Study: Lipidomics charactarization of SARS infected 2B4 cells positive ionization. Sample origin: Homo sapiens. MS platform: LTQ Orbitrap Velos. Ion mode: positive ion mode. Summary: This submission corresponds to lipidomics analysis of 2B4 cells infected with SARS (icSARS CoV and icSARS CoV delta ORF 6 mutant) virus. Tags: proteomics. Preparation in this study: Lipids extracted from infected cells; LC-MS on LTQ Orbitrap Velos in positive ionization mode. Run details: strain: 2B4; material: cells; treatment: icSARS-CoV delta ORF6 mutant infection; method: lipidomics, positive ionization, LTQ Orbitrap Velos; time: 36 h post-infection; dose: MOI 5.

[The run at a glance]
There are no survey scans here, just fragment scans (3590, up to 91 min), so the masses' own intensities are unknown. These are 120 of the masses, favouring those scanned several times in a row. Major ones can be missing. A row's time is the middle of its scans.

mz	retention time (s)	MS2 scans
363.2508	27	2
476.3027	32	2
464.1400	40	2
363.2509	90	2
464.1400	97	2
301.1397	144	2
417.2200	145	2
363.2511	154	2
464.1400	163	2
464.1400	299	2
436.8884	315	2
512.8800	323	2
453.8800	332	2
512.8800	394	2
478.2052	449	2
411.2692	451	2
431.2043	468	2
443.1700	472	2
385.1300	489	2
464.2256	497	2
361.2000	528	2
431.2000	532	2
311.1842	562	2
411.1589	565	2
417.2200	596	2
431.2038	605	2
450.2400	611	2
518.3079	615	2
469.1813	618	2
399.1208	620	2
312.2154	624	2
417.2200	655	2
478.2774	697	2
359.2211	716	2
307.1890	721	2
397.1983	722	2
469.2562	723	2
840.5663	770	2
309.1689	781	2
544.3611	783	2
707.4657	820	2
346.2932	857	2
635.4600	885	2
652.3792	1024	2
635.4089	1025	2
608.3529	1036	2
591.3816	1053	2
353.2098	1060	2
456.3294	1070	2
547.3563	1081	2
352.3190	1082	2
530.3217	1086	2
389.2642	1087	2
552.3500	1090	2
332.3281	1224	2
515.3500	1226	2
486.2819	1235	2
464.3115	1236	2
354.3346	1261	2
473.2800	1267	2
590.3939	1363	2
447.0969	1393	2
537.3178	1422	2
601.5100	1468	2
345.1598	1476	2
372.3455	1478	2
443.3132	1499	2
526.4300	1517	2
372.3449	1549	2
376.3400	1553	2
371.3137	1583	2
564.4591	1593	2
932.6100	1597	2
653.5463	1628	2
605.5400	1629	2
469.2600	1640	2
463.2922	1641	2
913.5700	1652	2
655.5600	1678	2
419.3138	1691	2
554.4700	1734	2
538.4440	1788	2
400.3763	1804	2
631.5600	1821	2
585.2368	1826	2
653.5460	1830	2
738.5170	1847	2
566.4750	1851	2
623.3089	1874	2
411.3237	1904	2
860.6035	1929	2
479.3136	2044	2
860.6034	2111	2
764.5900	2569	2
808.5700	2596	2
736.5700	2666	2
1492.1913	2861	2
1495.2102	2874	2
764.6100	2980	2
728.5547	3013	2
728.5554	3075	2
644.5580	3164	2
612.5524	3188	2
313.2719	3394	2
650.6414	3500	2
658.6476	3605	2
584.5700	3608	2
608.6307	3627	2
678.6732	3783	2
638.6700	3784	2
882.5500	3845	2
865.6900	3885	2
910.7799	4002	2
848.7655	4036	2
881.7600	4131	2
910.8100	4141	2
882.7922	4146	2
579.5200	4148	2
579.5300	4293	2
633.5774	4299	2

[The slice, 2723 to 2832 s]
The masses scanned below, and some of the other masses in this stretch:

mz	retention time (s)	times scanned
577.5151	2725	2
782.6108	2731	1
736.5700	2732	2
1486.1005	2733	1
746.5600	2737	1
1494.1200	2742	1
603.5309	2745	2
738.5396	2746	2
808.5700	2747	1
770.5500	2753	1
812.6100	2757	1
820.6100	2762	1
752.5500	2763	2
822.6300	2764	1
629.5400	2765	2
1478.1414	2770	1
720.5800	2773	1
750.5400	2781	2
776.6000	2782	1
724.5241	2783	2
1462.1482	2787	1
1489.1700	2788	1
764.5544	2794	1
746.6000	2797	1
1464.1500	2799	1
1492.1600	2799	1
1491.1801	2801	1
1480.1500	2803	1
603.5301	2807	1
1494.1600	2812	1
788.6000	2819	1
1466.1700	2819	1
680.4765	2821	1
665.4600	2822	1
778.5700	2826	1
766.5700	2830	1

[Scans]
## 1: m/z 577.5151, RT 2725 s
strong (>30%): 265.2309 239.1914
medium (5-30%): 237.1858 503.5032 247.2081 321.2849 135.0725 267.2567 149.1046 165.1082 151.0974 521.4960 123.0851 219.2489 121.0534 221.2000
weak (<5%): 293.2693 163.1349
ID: Composition C37H69O4+; not identified further. A better scan would help confirm this.

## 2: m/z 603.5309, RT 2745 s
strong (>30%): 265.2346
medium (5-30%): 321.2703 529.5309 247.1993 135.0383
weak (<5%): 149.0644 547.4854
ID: Composition C39H71O4+; not identified further. A better scan would help confirm this. Much of the strong signal is not assigned to this ion.

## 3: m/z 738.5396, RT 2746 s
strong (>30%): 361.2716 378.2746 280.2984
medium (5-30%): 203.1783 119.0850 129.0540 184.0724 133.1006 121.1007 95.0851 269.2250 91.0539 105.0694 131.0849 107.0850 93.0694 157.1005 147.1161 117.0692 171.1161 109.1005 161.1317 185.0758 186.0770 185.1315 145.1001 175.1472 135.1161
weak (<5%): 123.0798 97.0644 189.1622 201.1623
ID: Composition C42H77NO7P+; not identified further. Likely class: Glycerophospholipids.
Fragment ions: 91.0539 C7H7+ | 93.0694 C7H9+ | 95.0851 C7H11+ | 97.0644 C6H9O+ | 105.0694 C8H9+ | 107.0850 C8H11+ | 109.1005 C8H13+ | 117.0692 C9H9+ | 119.0850 C9H11+ | 121.1007 C9H13+ | 123.0798 C8H11O+ | 129.0540 C6H9O3+ | 131.0849 C10H11+ | 133.1006 C10H13+ | 135.1161 C10H15+ | 145.1001 C11H13+ | 147.1161 C11H15+ | 157.1005 C12H13+ | 161.1317 C12H17+ | 171.1161 C13H15+ | 175.1472 C13H19+ | 184.0724 C5H15NO4P+ | 185.1315 C14H17+ | 189.1622 C14H21+ | 201.1623 C15H21+ | 203.1783 C15H23+ | 269.2250 C20H29+ | 280.2984 C19H38N+ | 361.2716 C23H37O3+ | 378.2746 C19H41NO4P+

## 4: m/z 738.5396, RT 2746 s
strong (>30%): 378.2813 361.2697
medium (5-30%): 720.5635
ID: Best ion formula, uncertain: C42H77NO7P+. A better scan would help confirm this.

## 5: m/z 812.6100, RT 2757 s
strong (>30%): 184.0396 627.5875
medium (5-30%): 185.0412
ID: A weak lead: PC 36:0, C44H88NO8P, [M+Na]+.
Fragment ions: 627.5875 C39H79O5+

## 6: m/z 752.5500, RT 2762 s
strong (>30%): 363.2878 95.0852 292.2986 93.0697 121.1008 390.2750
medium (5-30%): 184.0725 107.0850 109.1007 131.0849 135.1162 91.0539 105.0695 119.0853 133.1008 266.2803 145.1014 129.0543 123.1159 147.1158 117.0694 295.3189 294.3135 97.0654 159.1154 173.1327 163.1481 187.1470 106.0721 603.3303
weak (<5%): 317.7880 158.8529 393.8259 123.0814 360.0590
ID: Low-mass fragments fit 163.1481 C12H19+, 147.1158 C11H15+, 135.1162 C10H15+, 133.1008 C10H13+, 131.0849 C10H11+, 129.0543 C6H9O3+, 123.1159 C9H15+, 121.1008 C9H13+, 119.0853 C9H11+, 117.0694 C9H9+, 109.1007 C8H13+, 107.0850 C8H11+, 105.0695 C8H9+, 95.0852 C7H11+, 93.0697 C7H9+, 91.0539 C7H7+.

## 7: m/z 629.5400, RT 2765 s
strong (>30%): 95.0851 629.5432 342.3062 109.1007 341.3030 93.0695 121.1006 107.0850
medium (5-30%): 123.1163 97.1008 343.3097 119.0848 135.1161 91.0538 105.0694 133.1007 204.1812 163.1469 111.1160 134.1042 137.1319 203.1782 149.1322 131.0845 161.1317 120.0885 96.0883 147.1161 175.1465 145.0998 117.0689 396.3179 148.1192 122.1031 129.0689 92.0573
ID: Low-mass fragments fit 163.1469 C12H19+, 161.1317 C12H17+, 149.1322 C11H17+, 147.1161 C11H15+, 137.1319 C10H17+, 135.1161 C10H15+, 133.1007 C10H13+, 131.0845 C10H11+, 129.0689 C10H9+, 123.1163 C9H15+, 121.1006 C9H13+, 119.0848 C9H11+, 117.0689 C9H9+, 111.1160 C8H15+, 109.1007 C8H13+, 107.0850 C8H11+, 105.0694 C8H9+, 97.1008 C7H13+, 95.0851 C7H11+, 93.0695 C7H9+, 91.0538 C7H7+.

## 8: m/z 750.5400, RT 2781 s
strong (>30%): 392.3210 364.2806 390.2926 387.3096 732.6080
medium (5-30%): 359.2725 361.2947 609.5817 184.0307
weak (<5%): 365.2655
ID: Best ion formula, uncertain: C43H77NO7P+. A better scan would help confirm this.

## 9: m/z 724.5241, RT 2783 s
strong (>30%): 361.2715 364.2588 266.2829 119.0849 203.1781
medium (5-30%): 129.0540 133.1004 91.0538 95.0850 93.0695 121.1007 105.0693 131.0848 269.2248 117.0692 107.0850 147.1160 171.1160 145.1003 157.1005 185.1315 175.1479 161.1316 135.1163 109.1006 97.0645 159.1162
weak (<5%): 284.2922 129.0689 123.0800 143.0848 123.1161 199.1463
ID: Composition C41H75NO7P+; not identified further.
Fragment ions: 91.0538 C7H7+ | 93.0695 C7H9+ | 95.0850 C7H11+ | 97.0645 C6H9O+ | 105.0693 C8H9+ | 107.0850 C8H11+ | 109.1006 C8H13+ | 117.0692 C9H9+ | 119.0849 C9H11+ | 121.1007 C9H13+ | 123.0800 C8H11O+ | 123.1161 C9H15+ | 129.0540 C6H9O3+ | 129.0689 C10H9+ | 131.0848 C10H11+ | 133.1004 C10H13+ | 135.1163 C10H15+ | 143.0848 C11H11+ | 145.1003 C11H13+ | 147.1160 C11H15+ | 157.1005 C12H13+ | 159.1162 C12H15+ | 161.1316 C12H17+ | 171.1160 C13H15+ | 175.1479 C13H19+ | 185.1315 C14H17+ | 199.1463 C15H19+ | 203.1781 C15H23+ | 266.2829 C18H36N+ | 269.2248 C20H29+ | 361.2715 C23H37O3+ | 364.2588 C18H39NO4P+

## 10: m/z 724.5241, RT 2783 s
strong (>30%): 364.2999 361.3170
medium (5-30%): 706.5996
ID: Composition C41H75NO7P+; not identified further. A better scan would help confirm this.

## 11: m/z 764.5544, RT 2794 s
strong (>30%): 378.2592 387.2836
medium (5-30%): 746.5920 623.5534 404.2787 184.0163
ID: Best ion formula, uncertain: C44H79NO7P+. A better scan would help confirm this.

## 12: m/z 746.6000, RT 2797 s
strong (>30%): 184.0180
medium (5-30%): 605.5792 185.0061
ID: Best ion formula, uncertain: C42H85NO7P+. A better scan would help confirm this. Much of the strong signal is not assigned to this ion.

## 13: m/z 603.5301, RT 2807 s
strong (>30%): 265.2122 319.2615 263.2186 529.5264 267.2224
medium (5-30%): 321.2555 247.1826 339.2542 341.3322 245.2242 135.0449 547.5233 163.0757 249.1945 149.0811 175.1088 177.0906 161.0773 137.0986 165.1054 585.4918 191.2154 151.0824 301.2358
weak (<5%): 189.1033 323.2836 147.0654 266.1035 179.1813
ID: Best ion formula, uncertain: C39H71O4+. A better scan would help confirm this.

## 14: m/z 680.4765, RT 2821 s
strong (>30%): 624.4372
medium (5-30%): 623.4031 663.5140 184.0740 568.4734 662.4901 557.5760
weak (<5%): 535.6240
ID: Best ion formula, uncertain: C42H67NO4P+. Another ion of the same compound would help confirm this.

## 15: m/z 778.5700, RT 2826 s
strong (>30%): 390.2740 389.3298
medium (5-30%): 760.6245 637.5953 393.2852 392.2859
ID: Best ion formula, uncertain: C45H81NO7P+. Likely class: Glycerophospholipids. A better scan would help confirm this.
Fragment ions: 390.2740 C20H41NO4P+

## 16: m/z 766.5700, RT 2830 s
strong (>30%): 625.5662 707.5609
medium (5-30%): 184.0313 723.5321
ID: Best ion formula, uncertain: C44H81NO7P+. A better scan would help confirm this.
Fragment ions: 625.5662 C39H78O3P+ | 707.5609 C42H78NO5P+• | 723.5321 C42H76O7P+ loss of C2H5N

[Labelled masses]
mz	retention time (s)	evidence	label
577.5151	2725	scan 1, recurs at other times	probably C37H69O4+ (perhaps background, or a peak's tail)
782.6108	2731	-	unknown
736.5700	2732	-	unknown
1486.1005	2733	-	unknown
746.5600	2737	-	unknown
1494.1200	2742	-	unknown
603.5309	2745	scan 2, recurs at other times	probably C39H71O4+ (the spectrum may be mixed) (perhaps background, or a peak's tail)
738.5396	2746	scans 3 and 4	C42H77NO7P+
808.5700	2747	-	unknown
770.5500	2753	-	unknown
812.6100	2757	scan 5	tentatively PC 36:0, C44H88NO8P [M+Na]+
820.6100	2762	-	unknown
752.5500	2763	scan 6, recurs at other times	unknown (perhaps background, or a peak's tail)
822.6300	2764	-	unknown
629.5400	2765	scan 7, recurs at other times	unknown (perhaps background, or a peak's tail)
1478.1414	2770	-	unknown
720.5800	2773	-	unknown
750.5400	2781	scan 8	tentatively C43H77NO7P+
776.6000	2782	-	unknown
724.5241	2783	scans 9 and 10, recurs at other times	C41H75NO7P+ (perhaps background, or a peak's tail)
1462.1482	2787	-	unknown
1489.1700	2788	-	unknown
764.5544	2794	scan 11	tentatively C44H79NO7P+
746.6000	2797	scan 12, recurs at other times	tentatively C42H85NO7P+ (the spectrum may be mixed) (perhaps background, or a peak's tail)
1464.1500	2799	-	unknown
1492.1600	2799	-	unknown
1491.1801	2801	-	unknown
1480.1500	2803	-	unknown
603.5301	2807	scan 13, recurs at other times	tentatively C39H71O4+ (perhaps background, or a peak's tail)
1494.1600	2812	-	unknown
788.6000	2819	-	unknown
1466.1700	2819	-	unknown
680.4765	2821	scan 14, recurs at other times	tentatively C42H67NO4P+ (perhaps background, or a peak's tail)
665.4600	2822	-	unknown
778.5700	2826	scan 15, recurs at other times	tentatively C45H81NO7P+ (perhaps background, or a peak's tail)
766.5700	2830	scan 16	tentatively C44H81NO7P+